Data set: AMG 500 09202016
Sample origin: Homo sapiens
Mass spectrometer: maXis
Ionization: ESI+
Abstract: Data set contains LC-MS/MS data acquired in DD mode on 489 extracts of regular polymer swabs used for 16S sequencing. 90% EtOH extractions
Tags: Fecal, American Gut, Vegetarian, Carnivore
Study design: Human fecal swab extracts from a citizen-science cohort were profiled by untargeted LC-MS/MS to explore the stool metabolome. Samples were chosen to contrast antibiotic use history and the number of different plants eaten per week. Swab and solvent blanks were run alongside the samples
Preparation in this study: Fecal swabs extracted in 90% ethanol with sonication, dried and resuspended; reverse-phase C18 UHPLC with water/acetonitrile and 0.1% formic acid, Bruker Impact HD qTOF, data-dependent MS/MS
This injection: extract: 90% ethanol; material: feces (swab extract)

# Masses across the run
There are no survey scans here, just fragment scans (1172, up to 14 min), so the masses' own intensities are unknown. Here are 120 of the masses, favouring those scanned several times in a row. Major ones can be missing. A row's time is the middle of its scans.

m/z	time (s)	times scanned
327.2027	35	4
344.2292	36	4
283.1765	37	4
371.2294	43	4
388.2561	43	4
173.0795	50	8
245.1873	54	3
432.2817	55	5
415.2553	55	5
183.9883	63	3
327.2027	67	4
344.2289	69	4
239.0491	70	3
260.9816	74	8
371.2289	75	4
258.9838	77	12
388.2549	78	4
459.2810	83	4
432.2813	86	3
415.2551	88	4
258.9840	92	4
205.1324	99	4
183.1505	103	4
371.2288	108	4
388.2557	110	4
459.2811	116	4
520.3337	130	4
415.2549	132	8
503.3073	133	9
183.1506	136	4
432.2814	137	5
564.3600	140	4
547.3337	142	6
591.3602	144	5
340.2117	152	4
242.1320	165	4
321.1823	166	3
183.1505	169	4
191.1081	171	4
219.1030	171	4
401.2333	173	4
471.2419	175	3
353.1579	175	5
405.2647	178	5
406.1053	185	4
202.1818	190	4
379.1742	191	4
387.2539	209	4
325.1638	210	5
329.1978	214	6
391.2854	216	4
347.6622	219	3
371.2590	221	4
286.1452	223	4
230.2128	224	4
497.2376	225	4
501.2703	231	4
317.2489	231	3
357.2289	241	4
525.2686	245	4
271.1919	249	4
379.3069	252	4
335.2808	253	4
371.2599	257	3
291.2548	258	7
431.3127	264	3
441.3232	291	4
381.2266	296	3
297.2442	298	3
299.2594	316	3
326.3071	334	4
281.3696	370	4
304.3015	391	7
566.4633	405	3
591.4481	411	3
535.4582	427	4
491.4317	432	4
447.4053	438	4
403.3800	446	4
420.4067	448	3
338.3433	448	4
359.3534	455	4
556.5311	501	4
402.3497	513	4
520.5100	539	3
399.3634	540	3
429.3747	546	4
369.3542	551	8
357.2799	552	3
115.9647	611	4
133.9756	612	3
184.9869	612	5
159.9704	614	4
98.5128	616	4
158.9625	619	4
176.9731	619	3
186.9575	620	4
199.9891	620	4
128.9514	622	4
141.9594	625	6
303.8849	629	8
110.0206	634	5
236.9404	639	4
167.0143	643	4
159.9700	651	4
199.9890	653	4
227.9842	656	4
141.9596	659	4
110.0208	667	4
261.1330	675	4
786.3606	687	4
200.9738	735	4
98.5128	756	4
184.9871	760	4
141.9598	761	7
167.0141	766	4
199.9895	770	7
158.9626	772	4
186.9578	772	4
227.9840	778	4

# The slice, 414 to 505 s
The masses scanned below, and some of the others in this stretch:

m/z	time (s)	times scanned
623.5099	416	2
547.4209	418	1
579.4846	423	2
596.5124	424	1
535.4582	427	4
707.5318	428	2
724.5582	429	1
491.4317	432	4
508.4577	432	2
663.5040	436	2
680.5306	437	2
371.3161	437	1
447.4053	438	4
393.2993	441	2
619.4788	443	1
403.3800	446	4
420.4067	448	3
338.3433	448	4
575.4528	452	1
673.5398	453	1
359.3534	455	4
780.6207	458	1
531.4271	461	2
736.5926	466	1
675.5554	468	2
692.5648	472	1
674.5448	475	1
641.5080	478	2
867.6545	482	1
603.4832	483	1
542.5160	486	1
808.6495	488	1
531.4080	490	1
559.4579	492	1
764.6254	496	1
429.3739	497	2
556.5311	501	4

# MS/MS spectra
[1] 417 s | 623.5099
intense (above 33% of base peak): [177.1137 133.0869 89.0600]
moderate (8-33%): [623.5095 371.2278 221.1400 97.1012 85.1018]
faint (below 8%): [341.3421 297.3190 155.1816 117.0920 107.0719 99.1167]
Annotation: Ion C34H71O9+, likely [M+H]+ of C34H70O9; structure open. (p = 0.95). Class: Organooxygen compounds.
Peak formulas, by exact mass:
  85.1018: C6H13+
  97.1012: C7H13+
  99.1167: C7H15+
  107.0719: C4H11O3+
  117.0920: C6H13O2+
  341.3421: C22H45O2+
  371.2278: C16H35O9+
  623.5095: C34H71O9+ precursor
Possible structures for C34H70O9 [M+H]+ (probability):
  CCCCCCCCCCCCCCCCCCOCCOCCOCCOCCOCCOCCOCCOCCO: 32%
  other: 68%

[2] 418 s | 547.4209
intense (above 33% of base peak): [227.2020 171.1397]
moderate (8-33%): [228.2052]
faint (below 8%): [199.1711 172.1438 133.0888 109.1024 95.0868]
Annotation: Tentatively CCCCCCCCCCCC(=O)OCCOCCOCCOCCOCCOC(=O)CCCCCCC or a related isomer (C30H58O8, [M+H]+). (p = 0.70). Class: Glycerolipids.
Peak formulas, by exact mass:
  171.1397: C10H19O2+
  199.1711: C12H23O2+
  227.2020: C14H27O2+

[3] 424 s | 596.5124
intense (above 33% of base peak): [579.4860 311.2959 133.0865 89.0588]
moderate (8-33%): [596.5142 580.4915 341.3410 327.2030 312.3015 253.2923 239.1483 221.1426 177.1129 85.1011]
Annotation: Tentative composition C32H70NO8+. (p = 0.58).
Peak formulas, by exact mass:
  85.1011: C6H13+
  221.1426: C13H19NO2+•
  239.1483: C10H23O6+
  311.2959: C20H39O2+
  327.2030: C14H31O8+
  579.4860: C32H67O8+ loss of NH3
  596.5142: C32H70NO8+ precursor

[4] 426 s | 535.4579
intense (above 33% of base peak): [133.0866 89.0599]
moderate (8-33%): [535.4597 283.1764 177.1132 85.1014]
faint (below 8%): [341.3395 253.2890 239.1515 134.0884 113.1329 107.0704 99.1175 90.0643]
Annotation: Ion C30H63O7+, likely [M+H]+ of C30H62O7; structure open. (p = 0.72).
Peak formulas, by exact mass:
  85.1014: C6H13+
  99.1175: C7H15+
  107.0704: C4H11O3+
  113.1329: C8H17+
  239.1515: C10H23O6+
  283.1764: C12H27O7+
  535.4597: C30H63O7+ precursor
Possible structures for C30H62O7 [M+H]+ (probability):
  CCCCCCCCCCCCCCCCCCOCCOCCOCCOCCOCCOCCO: 43%
  other: 57%

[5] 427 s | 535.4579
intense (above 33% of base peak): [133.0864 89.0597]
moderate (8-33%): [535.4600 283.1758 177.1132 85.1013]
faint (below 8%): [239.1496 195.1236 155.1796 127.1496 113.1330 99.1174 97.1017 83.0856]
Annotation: Ion C30H63O7+, likely [M+H]+ of C30H62O7; structure open. (p = 0.72).
Peak formulas, by exact mass:
  83.0856: C6H11+
  85.1013: C6H13+
  97.1017: C7H13+
  99.1174: C7H15+
  113.1330: C8H17+
  127.1496: C9H19+
  155.1796: C11H23+
  195.1236: C8H19O5+
  239.1496: C10H23O6+
  283.1758: C12H27O7+
  535.4600: C30H63O7+ precursor
Possible structures for C30H62O7 [M+H]+ (probability):
  CCCCCCCCCCCCCCCCCCOCCOCCOCCOCCOCCOCCO: 43%
  other: 57%

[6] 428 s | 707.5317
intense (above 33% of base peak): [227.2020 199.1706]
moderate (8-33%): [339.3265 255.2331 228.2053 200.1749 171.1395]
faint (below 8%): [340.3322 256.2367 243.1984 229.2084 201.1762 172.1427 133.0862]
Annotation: Tentative composition C38H75O11+. (p = 0.54).
Peak formulas, by exact mass:
  171.1395: C10H19O2+
  199.1706: C12H23O2+
  227.2020: C14H27O2+
  255.2331: C16H31O2+
  339.3265: C22H43O2+
Possible structures for C38H74O11 [M+H]+ (probability):
  CCCCCCCCCCCCCC(=O)OCCOCCOCCOCCOCCOCCOCCOCCOC(=O)CCCCCCC (in silico): 14%
  other: 86%

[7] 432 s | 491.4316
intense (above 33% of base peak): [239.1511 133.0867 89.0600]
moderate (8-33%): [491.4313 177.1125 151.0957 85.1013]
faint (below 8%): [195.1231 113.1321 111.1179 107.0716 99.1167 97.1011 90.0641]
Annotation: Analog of Laureth-5 (CCCCCCCCCCCCOCCOCCOCCOCCOCCO); mass difference +84.0939, +C6H12. That gives C28H58O6 ([M+H]+). Probably C6H12 more (longer chain); the site is not known. Treat the relationship as a lead only.
Peak formulas, by exact mass:
  85.1013: C6H13+
  97.1011: C7H13+
  99.1167: C7H15+
  111.1179: C8H15+
  113.1321: C8H17+
  195.1231: C8H19O5+
  239.1511: C10H23O6+
  491.4313: C28H59O6+ precursor

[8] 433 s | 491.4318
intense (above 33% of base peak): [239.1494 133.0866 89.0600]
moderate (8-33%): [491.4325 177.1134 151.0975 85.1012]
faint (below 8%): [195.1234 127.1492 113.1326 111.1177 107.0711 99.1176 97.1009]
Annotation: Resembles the [M+H]+ spectrum of Laureth-5 (CCCCCCCCCCCCOCCOCCOCCOCCOCCO, m/z 407.3367); the precursor differs by +C6H12. That gives C28H58O6 ([M+H]+). Reads as C6H12 more (longer chain).
Peak formulas, by exact mass:
  85.1012: C6H13+
  97.1009: C7H13+
  99.1176: C7H15+
  111.1177: C8H15+
  113.1326: C8H17+
  127.1492: C9H19+
  151.0975: C6H15O4+
  195.1234: C8H19O5+
  239.1494: C10H23O6+
  491.4325: C28H59O6+ precursor

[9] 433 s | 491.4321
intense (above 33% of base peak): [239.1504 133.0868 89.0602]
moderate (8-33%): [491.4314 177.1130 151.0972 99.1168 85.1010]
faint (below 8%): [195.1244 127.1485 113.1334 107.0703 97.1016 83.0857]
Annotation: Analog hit: Laureth-5 | CCCCCCCCCCCCOCCOCCOCCOCCOCCO | [M+H]+ | delta +84.0939 | +C6H12. Likely C28H58O6, observed as [M+H]+. Probably C6H12 more (longer chain); the site is not known. Treat the relationship as a lead only.
Peak formulas, by exact mass:
  85.1010: C6H13+
  97.1016: C7H13+
  99.1168: C7H15+
  113.1334: C8H17+
  127.1485: C9H19+
  151.0972: C6H15O4+
  195.1244: C8H19O5+
  239.1504: C10H23O6+
  491.4314: C28H59O6+ precursor

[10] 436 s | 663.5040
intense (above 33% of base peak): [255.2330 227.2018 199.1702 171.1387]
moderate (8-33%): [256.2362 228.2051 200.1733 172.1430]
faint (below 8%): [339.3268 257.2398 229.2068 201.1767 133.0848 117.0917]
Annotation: The ion is C36H71O10+. Another ion of the same compound would help confirm this. (p = 0.93).
Peak formulas, by exact mass:
  171.1387: C10H19O2+
  199.1702: C12H23O2+
  227.2018: C14H27O2+
  255.2330: C16H31O2+
  339.3268: C22H43O2+

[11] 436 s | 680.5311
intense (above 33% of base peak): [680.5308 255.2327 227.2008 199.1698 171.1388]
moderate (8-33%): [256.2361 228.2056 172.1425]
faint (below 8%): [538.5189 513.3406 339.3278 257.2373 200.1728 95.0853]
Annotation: Ion C36H74NO10+, likely [M+NH4]+ of C36H70O10; structure open. (p = 0.97). Class: Fatty Acyls.
Peak formulas, by exact mass:
  171.1388: C10H19O2+
  199.1698: C12H23O2+
  227.2008: C14H27O2+
  255.2327: C16H31O2+
  339.3278: C22H43O2+
  538.5189: C34H68NO3+
  680.5308: C36H74NO10+ precursor
Possible structures for C36H70O10 [M+NH4]+ (probability):
  CCCCCCCCCCCC(=O)OCCOCCOCCOCCOCCOCCOCCOC(=O)CCCCCCCCC: 50%
  CCCCCCCCCCCCCC(=O)OCCOCCOCCOCCOCCOCCOCCOC(=O)CCCCCCC (in silico): 6%
  other: 44%

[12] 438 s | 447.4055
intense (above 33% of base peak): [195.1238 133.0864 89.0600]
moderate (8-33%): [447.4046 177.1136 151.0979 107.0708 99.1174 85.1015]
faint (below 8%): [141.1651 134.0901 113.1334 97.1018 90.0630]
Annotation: Ion C26H55O5+, likely [M+H]+ of C26H54O5; structure open. (p = 0.96).
Peak formulas, by exact mass:
  85.1015: C6H13+
  99.1174: C7H15+
  107.0708: C4H11O3+
  113.1334: C8H17+
  141.1651: C10H21+
  151.0979: C6H15O4+
  195.1238: C8H19O5+
  447.4046: C26H55O5+ precursor
Possible structures for C26H54O5 [M+H]+ (probability):
  2-[2-[2-(2-octadecoxyethoxy)ethoxy]ethoxy]ethanol, CCCCCCCCCCCCCCCCCCOCCOCCOCCOCCO: 49%
  other: 51%

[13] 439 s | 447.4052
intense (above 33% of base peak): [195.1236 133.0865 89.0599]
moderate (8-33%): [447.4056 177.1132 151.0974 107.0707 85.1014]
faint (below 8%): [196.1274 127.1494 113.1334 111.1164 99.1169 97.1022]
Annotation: Ion C26H55O5+, likely [M+H]+ of C26H54O5; structure open. (p = 0.96).
Peak formulas, by exact mass:
  85.1014: C6H13+
  97.1022: C7H13+
  99.1169: C7H15+
  107.0707: C4H11O3+
  113.1334: C8H17+
  127.1494: C9H19+
  151.0974: C6H15O4+
  195.1236: C8H19O5+
  447.4056: C26H55O5+ precursor
Possible structures for C26H54O5 [M+H]+ (probability):
  2-[2-[2-(2-octadecoxyethoxy)ethoxy]ethoxy]ethanol, CCCCCCCCCCCCCCCCCCOCCOCCOCCOCCO: 49%
  other: 51%

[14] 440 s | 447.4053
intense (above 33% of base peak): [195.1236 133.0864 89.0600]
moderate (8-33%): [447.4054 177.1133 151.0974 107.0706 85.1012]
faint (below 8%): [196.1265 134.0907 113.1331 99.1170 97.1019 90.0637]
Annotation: Ion C26H55O5+, likely [M+H]+ of C26H54O5; structure open. (p = 0.96).
Peak formulas, by exact mass:
  85.1012: C6H13+
  99.1170: C7H15+
  107.0706: C4H11O3+
  113.1331: C8H17+
  151.0974: C6H15O4+
  195.1236: C8H19O5+
  447.4054: C26H55O5+ precursor
Possible structures for C26H54O5 [M+H]+ (probability):
  2-[2-[2-(2-octadecoxyethoxy)ethoxy]ethoxy]ethanol, CCCCCCCCCCCCCCCCCCOCCOCCOCCOCCO: 49%
  other: 51%

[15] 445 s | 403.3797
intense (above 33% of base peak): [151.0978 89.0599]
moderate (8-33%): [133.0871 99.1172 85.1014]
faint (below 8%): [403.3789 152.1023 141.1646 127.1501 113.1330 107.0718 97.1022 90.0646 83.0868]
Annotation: The ion is C24H51O4+. (p = 1.00). Class: Organooxygen compounds.
Peak formulas, by exact mass:
  83.0868: C6H11+
  85.1014: C6H13+
  99.1172: C7H15+
  107.0718: C4H11O3+
  113.1330: C8H17+
  151.0978: C6H15O4+
  403.3789: C24H51O4+ precursor

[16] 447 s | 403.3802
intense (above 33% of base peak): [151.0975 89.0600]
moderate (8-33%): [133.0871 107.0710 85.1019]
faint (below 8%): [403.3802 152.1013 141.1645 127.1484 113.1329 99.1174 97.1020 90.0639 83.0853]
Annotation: The ion is C24H51O4+. (p = 1.00). Class: Organooxygen compounds.
Peak formulas, by exact mass:
  85.1019: C6H13+
  99.1174: C7H15+
  107.0710: C4H11O3+
  151.0975: C6H15O4+
  403.3802: C24H51O4+ precursor

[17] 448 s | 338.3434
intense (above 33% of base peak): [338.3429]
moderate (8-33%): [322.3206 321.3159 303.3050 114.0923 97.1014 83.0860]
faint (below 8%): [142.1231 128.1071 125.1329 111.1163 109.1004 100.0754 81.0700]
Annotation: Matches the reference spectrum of FA 22:1 amide: C22H43NO, ion [M+H]+. (fatty acid amide).
Peak formulas, by exact mass:
  81.0700: C6H9+
  83.0860: C6H11+
  97.1014: C7H13+
  100.0754: C5H10NO+
  109.1004: C8H13+
  111.1163: C8H15+
  114.0923: C6H12NO+
  125.1329: C9H17+
  128.1071: C7H14NO+
  142.1231: C8H16NO+
  303.3050: C22H39+ loss of H2O + NH3
  321.3159: C22H41O+ loss of NH3
  338.3429: C22H44NO+ precursor

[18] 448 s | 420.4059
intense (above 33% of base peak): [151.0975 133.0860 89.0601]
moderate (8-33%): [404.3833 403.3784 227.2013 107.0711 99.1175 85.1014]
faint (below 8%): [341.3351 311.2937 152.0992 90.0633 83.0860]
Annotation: Tentatively 2-[2-(2-octadecoxyethoxy)ethoxy]ethanol, CCCCCCCCCCCCCCCCCCOCCOCCOCCO or a related isomer (C24H50O4, [M+NH4]+). (p = 0.63). Class: Organooxygen compounds.
Peak formulas, by exact mass:
  83.0860: C6H11+
  85.1014: C6H13+
  99.1175: C7H15+
  107.0711: C4H11O3+
  151.0975: C6H15O4+
  227.2013: C14H27O2+
  403.3784: C24H51O4+ loss of NH3

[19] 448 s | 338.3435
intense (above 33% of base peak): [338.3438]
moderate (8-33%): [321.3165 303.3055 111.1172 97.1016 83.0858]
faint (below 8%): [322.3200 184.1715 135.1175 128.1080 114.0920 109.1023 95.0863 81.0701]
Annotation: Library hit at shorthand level: FA 22:1 amide | C22H43NO | [M+H]+. Class: fatty acid amide.
Peak formulas, by exact mass:
  81.0701: C6H9+
  83.0858: C6H11+
  95.0863: C7H11+
  97.1016: C7H13+
  109.1023: C8H13+
  111.1172: C8H15+
  114.0920: C6H12NO+
  128.1080: C7H14NO+
  135.1175: C10H15+
  184.1715: C11H22NO+
  303.3055: C22H39+ loss of H2O + NH3
  321.3165: C22H41O+ loss of NH3
  338.3438: C22H44NO+ precursor

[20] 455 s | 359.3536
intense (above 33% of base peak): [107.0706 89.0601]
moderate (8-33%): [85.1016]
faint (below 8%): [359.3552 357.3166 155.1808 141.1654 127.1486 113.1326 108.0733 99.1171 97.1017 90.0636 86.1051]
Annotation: Ion C22H47O3+, likely [M+H]+ of C22H46O3; structure open. (p = 0.99).
Peak formulas, by exact mass:
  85.1016: C6H13+
  99.1171: C7H15+
  107.0706: C4H11O3+
  359.3552: C22H47O3+ precursor
Possible structures for C22H46O3 [M+H]+ (probability):
  2-(2-octadecoxyethoxy)ethanol, CCCCCCCCCCCCCCCCCCOCCOCCO: 42%
  2-[2-(16-methylheptadecoxy)ethoxy]ethanol, CC(C)CCCCCCCCCCCCCCCOCCOCCO: 6%
  other: 52%

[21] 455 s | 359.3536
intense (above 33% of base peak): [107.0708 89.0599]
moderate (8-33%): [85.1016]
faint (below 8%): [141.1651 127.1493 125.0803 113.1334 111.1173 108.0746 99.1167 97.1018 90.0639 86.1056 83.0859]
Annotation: Ion C22H47O3+, likely [M+H]+ of C22H46O3; structure open. (p = 0.99).
Peak formulas, by exact mass:
  85.1016: C6H13+
  99.1167: C7H15+
  107.0708: C4H11O3+
  113.1334: C8H17+
Possible structures for C22H46O3 [M+H]+ (probability):
  2-(2-octadecoxyethoxy)ethanol, CCCCCCCCCCCCCCCCCCOCCOCCO: 42%
  2-[2-(16-methylheptadecoxy)ethoxy]ethanol, CC(C)CCCCCCCCCCCCCCCOCCOCCO: 6%
  other: 52%

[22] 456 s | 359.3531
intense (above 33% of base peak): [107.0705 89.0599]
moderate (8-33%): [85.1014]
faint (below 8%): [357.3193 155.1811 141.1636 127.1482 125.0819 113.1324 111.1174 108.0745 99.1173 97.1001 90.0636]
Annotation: Ion C22H47O3+, likely [M+H]+ of C22H46O3; structure open. (p = 0.99).
Peak formulas, by exact mass:
  85.1014: C6H13+
  99.1173: C7H15+
  107.0705: C4H11O3+
  113.1324: C8H17+
Possible structures for C22H46O3 [M+H]+ (probability):
  2-(2-octadecoxyethoxy)ethanol, CCCCCCCCCCCCCCCCCCOCCOCCO: 42%
  2-[2-(16-methylheptadecoxy)ethoxy]ethanol, CC(C)CCCCCCCCCCCCCCCOCCOCCO: 6%
  other: 52%

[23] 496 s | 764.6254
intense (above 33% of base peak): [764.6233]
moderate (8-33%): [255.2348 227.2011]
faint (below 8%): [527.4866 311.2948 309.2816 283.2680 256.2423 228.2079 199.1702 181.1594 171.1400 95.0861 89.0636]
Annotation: By mass alone: 171.1400 C10H19O2+, 95.0861 C7H11+.

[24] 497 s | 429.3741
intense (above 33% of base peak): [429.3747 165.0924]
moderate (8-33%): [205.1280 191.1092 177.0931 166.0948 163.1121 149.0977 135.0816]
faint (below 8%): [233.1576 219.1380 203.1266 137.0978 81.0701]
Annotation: The ion is C29H49O2+. (p = 0.99). Class: Prenol lipids.
Peak formulas, by exact mass:
  81.0701: C6H9+
  135.0816: C9H11O+
  137.0978: C9H13O+
  149.0977: C10H13O+
  163.1121: C11H15O+
  165.0924: C10H13O2+
  177.0931: C11H13O2+
  219.1380: C14H19O2+
  429.3747: C29H49O2+ precursor
Possible structures (probability):
  Cc1c(C)c2c(c(C)c1O)C=CC(C)(CCCC(C)CCCC(C)CCCC(C)C)O2 as [M+H]+: 12%
  Tocopherylquinone, CC1=C(C)C(=O)C(CCC(C)(O)CCCC(C)CCCC(C)CCCC(C)C)=C(C)C1=O as [M+H-H2O]+: 9%
  Cc1c(C)c2c(c(C)c1O)CCC(C)(CCCC(C)CCCC(C)CCCC(C)(C)O)O2 as [M+H-H2O]+: 4%
  13-hydroxy-alpha-tocopherol, Cc1c(C)c2c(c(C)c1O)CCC(C)(CCCC(C)CCCC(C)CCCC(C)CO)O2 as [M+H-H2O]+: 3%
  other: 72%

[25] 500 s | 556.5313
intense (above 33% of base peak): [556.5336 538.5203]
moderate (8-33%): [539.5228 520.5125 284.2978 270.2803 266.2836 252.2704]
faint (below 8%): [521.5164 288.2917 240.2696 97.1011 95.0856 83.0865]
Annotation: Ion C34H70NO4+, likely [M+H]+ of C34H69NO4; structure open. (p = 0.98). Class: Sphingolipids.
Peak formulas, by exact mass:
  83.0865: C6H11+
  95.0856: C7H11+
  97.1011: C7H13+
  240.2696: C16H34N+
  252.2704: C17H34N+
  266.2836: C18H36N+
  270.2803: C17H36NO+
  284.2978: C18H38NO+
  288.2917: C17H38NO2+
  520.5125: C34H66NO2+ loss of 2 H2O
  538.5203: C34H68NO3+ loss of H2O
  556.5336: C34H70NO4+ precursor

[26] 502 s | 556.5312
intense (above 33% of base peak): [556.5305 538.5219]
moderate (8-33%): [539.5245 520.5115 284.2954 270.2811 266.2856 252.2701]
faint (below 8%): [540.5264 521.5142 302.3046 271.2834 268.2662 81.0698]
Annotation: Ion C34H70NO4+, likely [M+H]+ of C34H69NO4; structure open. (p = 0.97). Class: Sphingolipids.
Peak formulas, by exact mass:
  81.0698: C6H9+
  252.2701: C17H34N+
  266.2856: C18H36N+
  268.2662: C17H34NO+
  270.2811: C17H36NO+
  284.2954: C18H38NO+
  302.3046: C18H40NO2+
  520.5115: C34H66NO2+ loss of 2 H2O
  538.5219: C34H68NO3+ loss of H2O
  556.5305: C34H70NO4+ precursor

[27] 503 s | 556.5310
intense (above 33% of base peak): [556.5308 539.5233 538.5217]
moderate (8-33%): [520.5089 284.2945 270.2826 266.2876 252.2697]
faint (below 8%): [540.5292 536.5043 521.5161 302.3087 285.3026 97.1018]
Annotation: Ion C34H70NO4+, likely [M+H]+ of C34H69NO4; structure open. (p = 0.96). Class: Sphingolipids.
Peak formulas, by exact mass:
  97.1018: C7H13+
  252.2697: C17H34N+
  284.2945: C18H38NO+
  302.3087: C18H40NO2+
  520.5089: C34H66NO2+ loss of 2 H2O
  538.5217: C34H68NO3+ loss of H2O
  556.5308: C34H70NO4+ precursor

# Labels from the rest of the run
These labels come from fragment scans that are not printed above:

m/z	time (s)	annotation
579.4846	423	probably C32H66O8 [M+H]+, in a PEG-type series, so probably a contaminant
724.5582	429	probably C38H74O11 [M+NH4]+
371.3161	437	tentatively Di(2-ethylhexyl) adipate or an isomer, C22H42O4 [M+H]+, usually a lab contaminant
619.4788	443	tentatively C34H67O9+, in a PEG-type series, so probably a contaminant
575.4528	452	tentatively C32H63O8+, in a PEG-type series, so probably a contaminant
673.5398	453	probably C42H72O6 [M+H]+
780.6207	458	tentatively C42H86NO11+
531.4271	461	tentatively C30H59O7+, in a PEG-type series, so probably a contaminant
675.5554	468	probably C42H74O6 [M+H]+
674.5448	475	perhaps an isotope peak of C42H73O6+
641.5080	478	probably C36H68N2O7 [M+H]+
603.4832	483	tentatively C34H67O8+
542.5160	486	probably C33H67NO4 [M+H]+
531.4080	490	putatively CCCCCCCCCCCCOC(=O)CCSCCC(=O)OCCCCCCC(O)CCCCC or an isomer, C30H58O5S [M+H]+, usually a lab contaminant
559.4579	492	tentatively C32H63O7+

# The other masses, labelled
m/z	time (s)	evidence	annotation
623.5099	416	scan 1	probably C34H70O9 [M+H]+, in a PEG-type series, so probably a contaminant
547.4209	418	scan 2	tentatively CCCCCCCCCCCC(=O)OCCOCCOCCOCCOCCOC(=O)CCCCCCC or an isomer, C30H58O8 [M+H]+, usually a lab contaminant
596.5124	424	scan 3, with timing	probably [M+NH4]+ of the molecule that gives 579.4846 (C32H66O8), in a PEG-type series, so probably a contaminant
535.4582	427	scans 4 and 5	probably C30H62O7 [M+H]+, in a PEG-type series, so probably a contaminant
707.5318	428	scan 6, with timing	probably [M+H]+ of the molecule that gives 724.5582 (C38H74O11)
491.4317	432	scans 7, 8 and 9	probably C28H58O6 [M+H]+, in a PEG-type series, so probably a contaminant
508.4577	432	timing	probably [M+NH4]+ of the molecule that gives 491.4317 (C28H58O6), in a PEG-type series, so probably a contaminant
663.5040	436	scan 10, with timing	probably [M+H]+ of the molecule that gives 680.5306 (C36H70O10)
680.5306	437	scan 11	probably C36H70O10 [M+NH4]+
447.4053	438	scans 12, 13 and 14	probably C26H54O5 [M+H]+, in a PEG-type series, so probably a contaminant
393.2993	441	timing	probably [M+Na]+ of the molecule that gives 371.3161 (tentatively Di(2-ethylhexyl) adipate or an isomer), usually a lab contaminant
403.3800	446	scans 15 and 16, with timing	probably [M+H]+ of the molecule that gives 420.4067 (tentatively 2-[2-(2-octadecoxyethoxy)ethoxy]ethanol or an isomer), usually a lab contaminant
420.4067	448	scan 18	tentatively 2-[2-(2-octadecoxyethoxy)ethoxy]ethanol or an isomer, C24H50O4 [M+NH4]+, usually a lab contaminant
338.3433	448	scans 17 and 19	putatively FA 22:1 amide, C22H43NO [M+H]+, usually a lab contaminant
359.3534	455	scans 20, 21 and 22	probably C22H46O3 [M+H]+, in a PEG-type series, so probably a contaminant
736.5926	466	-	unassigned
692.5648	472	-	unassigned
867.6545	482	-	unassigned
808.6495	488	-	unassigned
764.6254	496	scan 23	unassigned
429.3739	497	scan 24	C29H49O2+
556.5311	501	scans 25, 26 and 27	probably C34H69NO4 [M+H]+

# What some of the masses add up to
- At 423 s, 2 masses probably come from one molecule, C32H66O8, in a PEG-type series, so probably a contaminant: 579.4846 [M+H]+ and 596.5124 [M+NH4]+.
- At 429 s, 2 masses probably come from one molecule, C38H74O11: 724.5582 [M+NH4]+ and 707.5318 [M+H]+.
- At 432 s, 2 masses probably come from one molecule, C28H58O6, in a PEG-type series, so probably a contaminant: 491.4317 [M+H]+ and 508.4577 [M+NH4]+.
- At 437 s, 2 masses probably come from one molecule, C36H70O10: 680.5306 [M+NH4]+ and 663.5040 [M+H]+.
- At 437 s, 2 masses probably come from one molecule, tentatively Di(2-ethylhexyl) adipate or an isomer (C22H42O4), usually a lab contaminant: 371.3161 [M+H]+ and 393.2993 [M+Na]+.
- At 448 s, 2 masses probably come from one molecule, tentatively 2-[2-(2-octadecoxyethoxy)ethoxy]ethanol or an isomer (C24H50O4), usually a lab contaminant: 420.4067 [M+NH4]+ and 403.3800 [M+H]+.